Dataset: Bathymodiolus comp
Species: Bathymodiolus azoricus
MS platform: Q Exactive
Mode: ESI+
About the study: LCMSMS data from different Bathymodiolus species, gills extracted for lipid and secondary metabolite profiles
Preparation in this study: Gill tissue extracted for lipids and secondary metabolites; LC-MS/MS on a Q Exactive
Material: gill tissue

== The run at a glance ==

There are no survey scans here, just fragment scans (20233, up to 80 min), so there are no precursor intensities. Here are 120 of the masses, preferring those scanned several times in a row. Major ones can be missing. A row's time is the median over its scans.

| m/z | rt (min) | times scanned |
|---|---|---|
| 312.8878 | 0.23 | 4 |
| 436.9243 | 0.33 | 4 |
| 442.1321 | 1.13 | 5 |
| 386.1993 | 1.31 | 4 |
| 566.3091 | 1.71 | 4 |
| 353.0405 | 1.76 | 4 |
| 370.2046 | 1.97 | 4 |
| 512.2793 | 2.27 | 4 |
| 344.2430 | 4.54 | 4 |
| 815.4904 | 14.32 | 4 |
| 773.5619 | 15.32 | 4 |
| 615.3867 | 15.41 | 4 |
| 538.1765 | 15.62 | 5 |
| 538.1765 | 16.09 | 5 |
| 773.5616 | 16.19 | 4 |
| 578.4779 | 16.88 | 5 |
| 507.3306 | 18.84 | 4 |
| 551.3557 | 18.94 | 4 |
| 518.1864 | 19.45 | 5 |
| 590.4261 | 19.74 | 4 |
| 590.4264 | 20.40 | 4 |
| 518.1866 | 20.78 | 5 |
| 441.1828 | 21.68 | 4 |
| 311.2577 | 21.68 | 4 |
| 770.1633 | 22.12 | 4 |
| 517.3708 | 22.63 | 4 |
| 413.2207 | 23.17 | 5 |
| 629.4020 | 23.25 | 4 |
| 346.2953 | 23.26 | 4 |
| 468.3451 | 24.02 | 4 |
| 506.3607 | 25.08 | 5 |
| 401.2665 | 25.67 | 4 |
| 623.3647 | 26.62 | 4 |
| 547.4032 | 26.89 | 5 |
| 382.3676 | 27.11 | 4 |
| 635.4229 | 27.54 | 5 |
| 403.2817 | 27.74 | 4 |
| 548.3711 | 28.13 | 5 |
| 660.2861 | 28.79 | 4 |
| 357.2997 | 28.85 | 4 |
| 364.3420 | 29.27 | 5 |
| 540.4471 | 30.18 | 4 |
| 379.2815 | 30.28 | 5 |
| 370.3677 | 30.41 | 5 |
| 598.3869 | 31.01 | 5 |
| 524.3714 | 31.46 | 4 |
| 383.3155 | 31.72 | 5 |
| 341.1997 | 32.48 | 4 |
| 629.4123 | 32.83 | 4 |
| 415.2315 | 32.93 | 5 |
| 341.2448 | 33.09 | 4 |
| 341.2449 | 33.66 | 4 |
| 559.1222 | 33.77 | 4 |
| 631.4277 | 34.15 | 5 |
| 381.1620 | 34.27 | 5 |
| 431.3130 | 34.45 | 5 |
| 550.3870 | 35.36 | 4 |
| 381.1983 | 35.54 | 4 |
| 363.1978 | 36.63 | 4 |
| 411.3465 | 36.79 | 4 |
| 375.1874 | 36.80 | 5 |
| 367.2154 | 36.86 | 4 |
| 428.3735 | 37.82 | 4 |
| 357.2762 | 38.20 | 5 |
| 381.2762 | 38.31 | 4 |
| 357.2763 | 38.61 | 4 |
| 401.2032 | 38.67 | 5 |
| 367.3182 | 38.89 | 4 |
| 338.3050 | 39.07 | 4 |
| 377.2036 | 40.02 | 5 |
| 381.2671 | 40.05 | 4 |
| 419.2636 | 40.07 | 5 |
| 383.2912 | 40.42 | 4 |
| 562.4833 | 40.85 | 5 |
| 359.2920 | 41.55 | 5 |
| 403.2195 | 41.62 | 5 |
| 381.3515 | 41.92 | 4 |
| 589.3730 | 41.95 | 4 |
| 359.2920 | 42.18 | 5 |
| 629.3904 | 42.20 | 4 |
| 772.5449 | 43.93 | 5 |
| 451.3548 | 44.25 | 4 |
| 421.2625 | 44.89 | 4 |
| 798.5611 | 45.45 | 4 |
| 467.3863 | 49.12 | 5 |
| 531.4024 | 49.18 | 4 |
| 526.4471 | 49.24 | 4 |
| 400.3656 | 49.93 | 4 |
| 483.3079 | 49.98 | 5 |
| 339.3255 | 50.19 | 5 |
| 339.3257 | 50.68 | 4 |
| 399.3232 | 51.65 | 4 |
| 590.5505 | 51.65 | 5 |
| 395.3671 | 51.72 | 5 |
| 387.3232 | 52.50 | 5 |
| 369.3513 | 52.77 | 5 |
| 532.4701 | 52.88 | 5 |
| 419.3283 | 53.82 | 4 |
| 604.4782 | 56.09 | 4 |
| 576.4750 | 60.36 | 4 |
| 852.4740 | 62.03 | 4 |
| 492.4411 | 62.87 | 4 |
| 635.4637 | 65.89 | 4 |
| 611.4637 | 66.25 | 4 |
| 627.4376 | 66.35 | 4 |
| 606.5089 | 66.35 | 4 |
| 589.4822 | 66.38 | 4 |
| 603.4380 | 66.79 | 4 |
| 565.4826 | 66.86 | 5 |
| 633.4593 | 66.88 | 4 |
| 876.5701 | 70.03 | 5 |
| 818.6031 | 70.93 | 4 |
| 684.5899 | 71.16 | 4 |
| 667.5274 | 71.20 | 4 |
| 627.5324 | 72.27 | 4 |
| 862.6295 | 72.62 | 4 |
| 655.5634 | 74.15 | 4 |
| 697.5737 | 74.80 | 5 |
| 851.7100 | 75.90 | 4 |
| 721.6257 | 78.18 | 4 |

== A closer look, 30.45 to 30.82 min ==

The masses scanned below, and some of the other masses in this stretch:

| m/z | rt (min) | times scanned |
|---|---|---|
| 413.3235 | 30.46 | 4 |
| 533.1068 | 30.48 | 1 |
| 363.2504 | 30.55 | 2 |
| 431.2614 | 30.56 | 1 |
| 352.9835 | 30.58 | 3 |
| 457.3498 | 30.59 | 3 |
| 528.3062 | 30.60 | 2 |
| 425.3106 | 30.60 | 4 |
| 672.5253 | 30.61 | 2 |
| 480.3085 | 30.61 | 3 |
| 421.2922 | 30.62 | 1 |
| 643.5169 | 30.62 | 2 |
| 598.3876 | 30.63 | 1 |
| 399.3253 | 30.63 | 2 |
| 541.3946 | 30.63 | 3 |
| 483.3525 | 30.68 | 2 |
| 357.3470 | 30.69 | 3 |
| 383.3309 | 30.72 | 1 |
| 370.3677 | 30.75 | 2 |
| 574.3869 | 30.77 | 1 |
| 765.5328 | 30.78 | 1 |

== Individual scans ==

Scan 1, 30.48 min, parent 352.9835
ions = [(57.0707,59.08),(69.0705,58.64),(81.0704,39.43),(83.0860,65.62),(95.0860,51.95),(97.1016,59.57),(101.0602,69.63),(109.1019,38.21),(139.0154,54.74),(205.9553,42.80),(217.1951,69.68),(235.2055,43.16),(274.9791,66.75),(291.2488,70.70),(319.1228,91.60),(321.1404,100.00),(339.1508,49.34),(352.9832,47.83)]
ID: Fragments with one fitting formula: 109.1019 C8H13+, 101.0602 C5H9O2+, 97.1016 C7H13+, 95.0860 C7H11+, 83.0860 C6H11+, 81.0704 C6H9+, 69.0705 C5H9+. No formula scored well. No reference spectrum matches.

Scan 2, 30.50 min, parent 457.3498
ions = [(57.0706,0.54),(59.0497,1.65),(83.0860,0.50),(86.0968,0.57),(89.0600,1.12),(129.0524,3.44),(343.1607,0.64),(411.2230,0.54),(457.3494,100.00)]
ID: Fragments with one fitting formula: 89.0600 C4H9O2+, 86.0968 C5H12N+, 83.0860 C6H11+, 59.0497 C3H7O+, 57.0706 C4H9+. Often a marker: 89.0600 (polyethylene glycol unit), 86.0968 (leucine or isoleucine immonium); isomers are possible. No formula scored well. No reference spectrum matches.

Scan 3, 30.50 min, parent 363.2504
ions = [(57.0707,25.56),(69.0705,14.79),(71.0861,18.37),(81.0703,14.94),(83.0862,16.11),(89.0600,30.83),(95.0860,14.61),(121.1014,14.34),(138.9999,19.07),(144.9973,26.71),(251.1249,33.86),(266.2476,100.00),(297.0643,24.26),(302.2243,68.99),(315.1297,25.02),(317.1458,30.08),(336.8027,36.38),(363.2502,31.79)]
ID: C20H36NaO4+; most likely C20H36O4 as [M+Na]+. No structure assigned.

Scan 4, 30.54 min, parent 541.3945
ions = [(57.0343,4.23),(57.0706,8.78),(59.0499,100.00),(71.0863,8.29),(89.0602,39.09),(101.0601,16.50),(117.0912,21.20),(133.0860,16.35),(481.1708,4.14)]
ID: [M+H]+ of C27H56O10; best candidate, uncertain: PPG (9), CC(O)COC(C)COC(C)COC(C)COC(C)COC(C)COC(C)COC(C)COC(C)CO. Confidence 0.50. Likely class: Organooxygen compounds.
Fragment ions: m/z 133.0860 C6H13O3+; m/z 117.0912 C6H13O2+; m/z 101.0601 C5H9O2+; m/z 89.0602 C4H9O2+; m/z 71.0863 C5H11+; m/z 59.0499 C3H7O+; m/z 57.0706 C4H9+; m/z 57.0343 C3H5O+
Structure candidates for C27H56O10 [M+H]+, most likely first: PPG (9), CC(O)COC(C)COC(C)COC(C)COC(C)COC(C)COC(C)COC(C)COC(C)CO (0.50); none of these (0.50)

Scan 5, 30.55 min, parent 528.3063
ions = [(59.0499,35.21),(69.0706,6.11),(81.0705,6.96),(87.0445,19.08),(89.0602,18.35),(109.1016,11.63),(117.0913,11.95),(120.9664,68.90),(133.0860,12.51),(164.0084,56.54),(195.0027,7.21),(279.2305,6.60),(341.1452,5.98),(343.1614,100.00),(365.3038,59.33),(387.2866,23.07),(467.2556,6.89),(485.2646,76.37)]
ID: Ion formula C25H48NNaO7P+; adduct and structure open. Confidence 0.97. Likely class: Glycerophospholipids.
Fragment ions: m/z 485.2646 C23H43NaO7P+ (C2H5N lost); m/z 467.2556 C23H41NaO6P+ (C2H7NO lost); m/z 365.3038 C21H42NaO3+; m/z 279.2305 C16H32NaO2+; m/z 195.0027 C3H9NaO6P+; m/z 164.0084 C2H8NNaO4P+; m/z 117.0913 C6H13O2+; m/z 109.1016 C8H13+; m/z 87.0445 C4H7O2+; m/z 81.0705 C6H9+; m/z 69.0706 C5H9+; m/z 59.0499 C3H7O+

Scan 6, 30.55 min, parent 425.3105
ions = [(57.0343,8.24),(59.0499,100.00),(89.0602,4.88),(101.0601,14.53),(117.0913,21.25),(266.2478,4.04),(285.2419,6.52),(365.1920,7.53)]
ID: Likely PPG (7), CC(O)COC(C)COC(C)COC(C)COC(C)COC(C)COC(C)CO (C21H44O8, [M+H]+). Confidence 0.71. Likely class: Organooxygen compounds.
Fragment ions: m/z 117.0913 C6H13O2+; m/z 101.0601 C5H9O2+; m/z 89.0602 C4H9O2+; m/z 59.0499 C3H7O+; m/z 57.0343 C3H5O+
Structure candidates for C21H44O8 [M+H]+, most likely first: PPG (7), CC(O)COC(C)COC(C)COC(C)COC(C)COC(C)COC(C)CO (0.71); none of these (0.29)

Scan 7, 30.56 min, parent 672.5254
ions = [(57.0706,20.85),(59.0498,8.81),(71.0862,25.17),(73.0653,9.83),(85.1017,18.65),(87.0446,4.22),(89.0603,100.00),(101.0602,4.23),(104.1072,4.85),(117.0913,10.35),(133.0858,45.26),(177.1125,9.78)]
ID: Tentatively CCCCCCCCCCCCCCOCCOCCOCCOCCOCCOCCOCCOCCOCCOCCO or a related isomer (C34H70O11, [M+NH4]+). Confidence 0.59. Likely class: Organooxygen compounds.
Fragment ions: m/z 177.1125 C8H17O4+; m/z 133.0858 C6H13O3+; m/z 117.0913 C6H13O2+; m/z 101.0602 C5H9O2+; m/z 89.0603 C4H9O2+; m/z 87.0446 C4H7O2+; m/z 85.1017 C6H13+; m/z 73.0653 C4H9O+; m/z 71.0862 C5H11+; m/z 59.0498 C3H7O+; m/z 57.0706 C4H9+

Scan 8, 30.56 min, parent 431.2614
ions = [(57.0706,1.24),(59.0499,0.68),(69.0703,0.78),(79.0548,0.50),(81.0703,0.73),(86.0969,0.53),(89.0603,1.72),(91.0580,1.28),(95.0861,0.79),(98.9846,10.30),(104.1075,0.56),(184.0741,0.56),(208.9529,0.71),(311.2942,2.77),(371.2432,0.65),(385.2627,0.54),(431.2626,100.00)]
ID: C20H40NaO8+; most likely C20H40O8 as [M+Na]+. No structure assigned. Confidence 0.88. Likely class: Carboxylic acids and derivatives. This ion alone may not settle the call.
Fragment ions: m/z 431.2626 precursor; m/z 371.2432 C20H35O6+; m/z 95.0861 C7H11+; m/z 89.0603 C4H9O2+; m/z 81.0703 C6H9+; m/z 79.0548 C6H7+; m/z 69.0703 C5H9+; m/z 59.0499 C3H7O+; m/z 57.0706 C4H9+

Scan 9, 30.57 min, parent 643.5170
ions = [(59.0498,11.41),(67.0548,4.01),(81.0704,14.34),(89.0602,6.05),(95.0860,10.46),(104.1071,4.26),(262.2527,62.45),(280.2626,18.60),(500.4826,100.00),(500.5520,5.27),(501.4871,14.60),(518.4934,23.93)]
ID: Tentatively CCCCCCCCCC=CCCC=CC(O)C(COP(=O)(O)CCN)NC(=O)CCCCCCCCCCCCCCC or a related isomer (C36H71N2O5P, [M+H]+). Confidence 0.52. Likely class: Sphingolipids.
Fragment ions: m/z 518.4934 C34H64NO2+; m/z 500.4826 C34H62NO+; m/z 262.2527 C18H32N+; m/z 104.1071 C5H14NO+; m/z 95.0860 C7H11+; m/z 81.0704 C6H9+; m/z 67.0548 C5H7+; m/z 59.0498 C3H7O+
Structure candidates for C36H71N2O5P [M+H]+, most likely first: CCCCCCCCCC=CCCC=CC(O)C(COP(=O)(O)CCN)NC(=O)CCCCCCCCCCCCCCC (0.37); none of these (0.63)

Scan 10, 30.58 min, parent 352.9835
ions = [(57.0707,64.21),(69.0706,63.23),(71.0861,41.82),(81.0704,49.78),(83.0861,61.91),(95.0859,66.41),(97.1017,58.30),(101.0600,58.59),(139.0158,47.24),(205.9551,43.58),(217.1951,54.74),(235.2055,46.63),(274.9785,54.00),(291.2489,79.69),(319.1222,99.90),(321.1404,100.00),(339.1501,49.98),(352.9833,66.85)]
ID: Fragments with one fitting formula: 101.0600 C5H9O2+, 97.1017 C7H13+, 95.0859 C7H11+, 83.0861 C6H11+, 81.0704 C6H9+, 71.0861 C5H11+, 69.0706 C5H9+. No formula scored well. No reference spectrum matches.

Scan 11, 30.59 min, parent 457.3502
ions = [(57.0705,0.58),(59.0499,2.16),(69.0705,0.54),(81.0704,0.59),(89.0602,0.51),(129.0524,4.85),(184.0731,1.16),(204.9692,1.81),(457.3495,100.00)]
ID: Best ion formula, uncertain: C24H50NaO6+. This ion alone may not settle the call. Confidence 0.68.
Fragment ions: m/z 457.3495 precursor; m/z 129.0524 C4H10NaO3+; m/z 81.0704 C6H9+; m/z 69.0705 C5H9+; m/z 59.0499 C3H7O+; m/z 57.0705 C4H9+

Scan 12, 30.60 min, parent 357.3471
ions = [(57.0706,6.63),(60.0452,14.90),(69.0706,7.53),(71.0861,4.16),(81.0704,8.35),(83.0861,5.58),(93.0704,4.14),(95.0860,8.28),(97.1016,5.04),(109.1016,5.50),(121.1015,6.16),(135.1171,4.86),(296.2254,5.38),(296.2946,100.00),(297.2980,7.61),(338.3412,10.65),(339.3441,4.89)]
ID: Ranked ion formulas (unconfirmed): C21H45N2O2+ 0.58. Top candidate: [M+H]+ of C21H44N2O2. If C21H45N2O2+: fragments: 296.2946 C19H38NO+, 135.1171 C10H15+, 121.1015 C9H13+, 109.1016 C8H13+, 97.1016 C7H13+, 95.0860 C7H11+, 93.0704 C7H9+, 83.0861 C6H11+, 81.0704 C6H9+, 71.0861 C5H11+, 69.0706 C5H9+, 60.0452 C2H6NO+, 57.0706 C4H9+. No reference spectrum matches.

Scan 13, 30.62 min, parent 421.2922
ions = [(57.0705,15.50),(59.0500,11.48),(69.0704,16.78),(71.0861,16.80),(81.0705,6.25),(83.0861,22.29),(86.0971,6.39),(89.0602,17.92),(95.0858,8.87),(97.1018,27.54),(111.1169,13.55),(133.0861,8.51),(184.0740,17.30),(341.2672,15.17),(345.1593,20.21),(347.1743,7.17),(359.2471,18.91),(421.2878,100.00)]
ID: Fragments with one fitting formula: 133.0861 C6H13O3+, 111.1169 C8H15+, 97.1018 C7H13+, 95.0858 C7H11+, 89.0602 C4H9O2+, 86.0971 C5H12N+, 83.0861 C6H11+, 81.0705 C6H9+, 71.0861 C5H11+, 69.0704 C5H9+, 57.0705 C4H9+. Often a marker: 133.0861 (polyethylene glycol unit), 89.0602 (polyethylene glycol unit); isomers are possible. No formula scored well. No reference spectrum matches.

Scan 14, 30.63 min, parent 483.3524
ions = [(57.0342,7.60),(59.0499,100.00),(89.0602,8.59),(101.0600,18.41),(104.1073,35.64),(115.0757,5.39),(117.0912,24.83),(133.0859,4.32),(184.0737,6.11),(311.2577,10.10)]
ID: Tentatively CC(O)COC(C)COC(C)COC(C)COCC(C)OCC(C)OCC(C)OCC(C)O or a related isomer (C24H50O9, [M+H]+). Confidence 0.50. Likely class: Organooxygen compounds.
Fragment ions: m/z 133.0859 C6H13O3+; m/z 117.0912 C6H13O2+; m/z 115.0757 C6H11O2+; m/z 101.0600 C5H9O2+; m/z 89.0602 C4H9O2+; m/z 59.0499 C3H7O+; m/z 57.0342 C3H5O+

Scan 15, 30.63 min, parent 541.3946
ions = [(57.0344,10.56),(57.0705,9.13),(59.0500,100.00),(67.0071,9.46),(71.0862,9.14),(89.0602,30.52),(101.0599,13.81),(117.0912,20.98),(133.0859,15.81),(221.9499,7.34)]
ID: Likely PPG (9), CC(O)COC(C)COC(C)COC(C)COC(C)COC(C)COC(C)COC(C)COC(C)CO or a close isomer (C27H56O10, [M+H]+). Confidence 0.77.
Fragment ions: m/z 133.0859 C6H13O3+; m/z 117.0912 C6H13O2+; m/z 101.0599 C5H9O2+; m/z 89.0602 C4H9O2+; m/z 71.0862 C5H11+; m/z 59.0500 C3H7O+; m/z 57.0705 C4H9+; m/z 57.0344 C3H5O+
Structure candidates for C27H56O10 [M+H]+, most likely first: PPG (9), CC(O)COC(C)COC(C)COC(C)COC(C)COC(C)COC(C)COC(C)COC(C)CO (0.50); none of these (0.50)

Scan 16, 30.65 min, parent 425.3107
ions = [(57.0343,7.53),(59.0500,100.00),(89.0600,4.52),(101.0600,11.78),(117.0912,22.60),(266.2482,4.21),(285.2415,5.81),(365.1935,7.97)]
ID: Likely PPG (7), CC(O)COC(C)COC(C)COC(C)COC(C)COC(C)COC(C)CO (C21H44O8, [M+H]+). Confidence 0.71.
Fragment ions: m/z 117.0912 C6H13O2+; m/z 101.0600 C5H9O2+; m/z 89.0600 C4H9O2+; m/z 59.0500 C3H7O+; m/z 57.0343 C3H5O+
Structure candidates for C21H44O8 [M+H]+, most likely first: PPG (7), CC(O)COC(C)COC(C)COC(C)COC(C)COC(C)COC(C)CO (0.71); none of these (0.29)

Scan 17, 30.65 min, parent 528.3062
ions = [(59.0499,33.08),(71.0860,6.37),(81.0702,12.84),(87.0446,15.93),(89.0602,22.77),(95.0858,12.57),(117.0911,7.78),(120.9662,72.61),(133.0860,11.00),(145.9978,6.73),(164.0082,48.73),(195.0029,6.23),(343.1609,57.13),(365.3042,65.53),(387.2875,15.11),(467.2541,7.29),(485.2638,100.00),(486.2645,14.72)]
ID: Tentatively the lipid LPE 20:2 (C25H48NO7P, [M+Na]+). Confidence 0.63.
Fragment ions: m/z 485.2638 C23H43NaO7P+ (C2H5N lost); m/z 467.2541 C23H41NaO6P+ (C2H7NO lost); m/z 387.2875 C23H40NaO3+; m/z 365.3042 C21H42NaO3+; m/z 195.0029 C3H9NaO6P+; m/z 164.0082 C2H8NNaO4P+; m/z 145.9978 C2H6NNaO3P+; m/z 117.0911 C6H13O2+; m/z 95.0858 C7H11+; m/z 87.0446 C4H7O2+; m/z 81.0702 C6H9+; m/z 71.0860 C5H11+; m/z 59.0499 C3H7O+

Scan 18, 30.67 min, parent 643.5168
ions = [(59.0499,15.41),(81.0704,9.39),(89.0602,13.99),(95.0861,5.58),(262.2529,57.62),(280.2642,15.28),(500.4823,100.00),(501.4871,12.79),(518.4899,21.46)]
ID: Tentatively CCCCCCCCCC=CCCC=CC(O)C(COP(=O)(O)CCN)NC(=O)CCCCCCCCCCCCCCC or a related isomer (C36H71N2O5P, [M+H]+). Confidence 0.52. Likely class: Sphingolipids.
Fragment ions: m/z 500.4823 C34H62NO+; m/z 280.2642 C18H34NO+; m/z 262.2529 C18H32N+; m/z 95.0861 C7H11+; m/z 81.0704 C6H9+; m/z 59.0499 C3H7O+
Structure candidates for C36H71N2O5P [M+H]+, most likely first: CCCCCCCCCC=CCCC=CC(O)C(COP(=O)(O)CCN)NC(=O)CCCCCCCCCCCCCCC (0.37); none of these (0.63)

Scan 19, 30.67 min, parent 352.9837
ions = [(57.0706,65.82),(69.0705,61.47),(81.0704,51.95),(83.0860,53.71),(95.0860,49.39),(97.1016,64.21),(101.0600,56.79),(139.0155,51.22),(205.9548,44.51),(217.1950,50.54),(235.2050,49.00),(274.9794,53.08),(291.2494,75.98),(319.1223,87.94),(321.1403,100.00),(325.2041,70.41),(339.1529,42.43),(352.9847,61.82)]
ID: Fragments with one fitting formula: 101.0600 C5H9O2+, 97.1016 C7H13+, 95.0860 C7H11+, 83.0860 C6H11+, 81.0704 C6H9+, 69.0705 C5H9+, 57.0706 C4H9+. No formula scored well. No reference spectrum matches.

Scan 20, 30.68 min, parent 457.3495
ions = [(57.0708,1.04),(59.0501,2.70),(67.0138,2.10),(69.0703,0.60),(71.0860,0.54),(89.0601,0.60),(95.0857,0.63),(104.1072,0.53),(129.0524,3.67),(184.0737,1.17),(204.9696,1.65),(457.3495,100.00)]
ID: Fragments with one fitting formula: 104.1072 C5H14NO+, 95.0857 C7H11+, 89.0601 C4H9O2+, 71.0860 C5H11+, 69.0703 C5H9+. Often a marker: 89.0601 (polyethylene glycol unit); isomers are possible. No formula scored well. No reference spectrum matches.

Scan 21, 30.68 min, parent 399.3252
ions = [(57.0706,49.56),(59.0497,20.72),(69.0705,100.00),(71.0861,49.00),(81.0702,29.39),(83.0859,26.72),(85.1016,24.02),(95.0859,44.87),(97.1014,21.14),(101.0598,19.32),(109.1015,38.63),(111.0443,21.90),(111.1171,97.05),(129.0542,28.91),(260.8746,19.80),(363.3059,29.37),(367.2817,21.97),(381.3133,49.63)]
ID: Ion formula C27H43O2+; adduct and structure open. Confidence 0.99.
Fragment ions: m/z 363.3059 C27H39+ (2 H2O lost); m/z 111.1171 C8H15+; m/z 111.0443 C6H7O2+; m/z 109.1015 C8H13+; m/z 101.0598 C5H9O2+; m/z 97.1014 C7H13+; m/z 95.0859 C7H11+; m/z 85.1016 C6H13+; m/z 83.0859 C6H11+; m/z 81.0702 C6H9+; m/z 71.0861 C5H11+; m/z 69.0705 C5H9+; m/z 59.0497 C3H7O+; m/z 57.0706 C4H9+

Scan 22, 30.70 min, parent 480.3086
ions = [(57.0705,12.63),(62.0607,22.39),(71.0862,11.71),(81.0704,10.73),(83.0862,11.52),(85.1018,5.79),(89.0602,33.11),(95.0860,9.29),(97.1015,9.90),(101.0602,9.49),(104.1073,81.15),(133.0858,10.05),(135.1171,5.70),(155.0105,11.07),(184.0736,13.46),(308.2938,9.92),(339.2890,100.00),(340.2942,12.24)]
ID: Ion formula C23H47NO7P+; adduct and structure open. Confidence 1.00. Likely class: Glycerophospholipids.
Fragment ions: m/z 184.0736 C5H15NO4P+; m/z 155.0105 C3H8O5P+; m/z 135.1171 C10H15+; m/z 133.0858 C6H13O3+; m/z 104.1073 C5H14NO+; m/z 101.0602 C5H9O2+; m/z 97.1015 C7H13+; m/z 95.0860 C7H11+; m/z 89.0602 C4H9O2+; m/z 85.1018 C6H13+; m/z 83.0862 C6H11+; m/z 81.0704 C6H9+; m/z 71.0862 C5H11+; m/z 62.0607 C2H8NO+; m/z 57.0705 C4H9+

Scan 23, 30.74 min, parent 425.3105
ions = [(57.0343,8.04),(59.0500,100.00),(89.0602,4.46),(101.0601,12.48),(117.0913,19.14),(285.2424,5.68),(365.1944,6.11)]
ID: Likely PPG (7), CC(O)COC(C)COC(C)COC(C)COC(C)COC(C)COC(C)CO (C21H44O8, [M+H]+). Confidence 0.71. Likely class: Organooxygen compounds.
Fragment ions: m/z 117.0913 C6H13O2+; m/z 101.0601 C5H9O2+; m/z 89.0602 C4H9O2+; m/z 59.0500 C3H7O+; m/z 57.0343 C3H5O+
Structure candidates for C21H44O8 [M+H]+, most likely first: PPG (7), CC(O)COC(C)COC(C)COC(C)COC(C)COC(C)COC(C)CO (0.71); none of these (0.29)

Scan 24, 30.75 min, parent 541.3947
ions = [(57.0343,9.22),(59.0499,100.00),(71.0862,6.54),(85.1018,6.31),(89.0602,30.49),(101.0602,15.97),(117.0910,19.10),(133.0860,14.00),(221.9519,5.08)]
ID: Likely PPG (9), CC(O)COC(C)COC(C)COC(C)COC(C)COC(C)COC(C)COC(C)COC(C)CO or a close isomer (C27H56O10, [M+H]+). Confidence 0.78. Likely class: Organooxygen compounds.
Fragment ions: m/z 133.0860 C6H13O3+; m/z 117.0910 C6H13O2+; m/z 101.0602 C5H9O2+; m/z 89.0602 C4H9O2+; m/z 85.1018 C6H13+; m/z 71.0862 C5H11+; m/z 59.0499 C3H7O+; m/z 57.0343 C3H5O+
Structure candidates for C27H56O10 [M+H]+, most likely first: PPG (9), CC(O)COC(C)COC(C)COC(C)COC(C)COC(C)COC(C)COC(C)COC(C)CO (0.50); none of these (0.50)

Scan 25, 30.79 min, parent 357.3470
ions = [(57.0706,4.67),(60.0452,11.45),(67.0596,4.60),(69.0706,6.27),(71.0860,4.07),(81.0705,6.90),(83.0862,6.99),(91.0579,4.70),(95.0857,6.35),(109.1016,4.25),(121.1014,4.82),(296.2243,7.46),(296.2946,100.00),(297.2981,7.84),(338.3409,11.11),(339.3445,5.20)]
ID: Fragments with one fitting formula: 95.0857 C7H11+, 83.0862 C6H11+, 81.0705 C6H9+, 69.0706 C5H9+. Ranked ion formulas (unconfirmed): C21H45N2O2+ 0.30. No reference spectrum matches.

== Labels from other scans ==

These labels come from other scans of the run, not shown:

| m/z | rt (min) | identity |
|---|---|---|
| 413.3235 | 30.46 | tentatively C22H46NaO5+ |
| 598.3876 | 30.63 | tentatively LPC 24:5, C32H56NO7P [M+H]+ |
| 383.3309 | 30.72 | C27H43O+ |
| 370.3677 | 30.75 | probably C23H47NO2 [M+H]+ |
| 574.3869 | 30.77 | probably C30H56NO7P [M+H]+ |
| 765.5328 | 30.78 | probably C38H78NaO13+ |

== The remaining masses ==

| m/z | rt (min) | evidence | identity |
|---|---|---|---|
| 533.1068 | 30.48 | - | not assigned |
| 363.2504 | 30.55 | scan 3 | probably C20H36O4 [M+Na]+ |
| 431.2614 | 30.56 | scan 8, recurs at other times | probably C20H40O8 [M+Na]+ (perhaps background, or a peak's tail) |
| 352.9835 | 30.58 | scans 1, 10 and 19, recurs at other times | not assigned (perhaps background, or a peak's tail) |
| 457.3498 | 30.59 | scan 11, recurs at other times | tentatively C24H50NaO6+ (perhaps background, or a peak's tail) |
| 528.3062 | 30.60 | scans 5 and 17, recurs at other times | tentatively LPE 20:2, C25H48NO7P [M+Na]+ (perhaps background, or a peak's tail) |
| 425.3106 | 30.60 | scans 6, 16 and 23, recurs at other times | likely PPG (7), C21H44O8 [M+H]+, usually a lab contaminant (perhaps background, or a peak's tail) |
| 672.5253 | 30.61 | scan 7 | tentatively CCCCCCCCCCCCCCOCCOCCOCCOCCOCCOCCOCCOCCOCCOCCO or an isomer, C34H70O11 [M+NH4]+, usually a lab contaminant |
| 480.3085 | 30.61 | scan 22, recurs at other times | C23H47NO7P+ (perhaps background, or a peak's tail) |
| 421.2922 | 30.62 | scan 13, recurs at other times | not assigned (perhaps background, or a peak's tail) |
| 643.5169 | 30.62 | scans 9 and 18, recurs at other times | tentatively CCCCCCCCCC=CCCC=CC(O)C(COP(=O)(O)CCN)NC(=O)CCCCCCCCCCCCCCC or an isomer, C36H71N2O5P [M+H]+ (perhaps background, or a peak's tail) |
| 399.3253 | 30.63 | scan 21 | C27H43O2+ |
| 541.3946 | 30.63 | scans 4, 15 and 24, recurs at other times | likely PPG (9) or an isomer, C27H56O10 [M+H]+, usually a lab contaminant (perhaps background, or a peak's tail) |
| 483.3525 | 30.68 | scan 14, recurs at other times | tentatively CC(O)COC(C)COC(C)COC(C)COCC(C)OCC(C)OCC(C)OCC(C)O or an isomer, C24H50O9 [M+H]+ (perhaps background, or a peak's tail) |
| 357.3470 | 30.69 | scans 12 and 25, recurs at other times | not assigned (perhaps background, or a peak's tail) |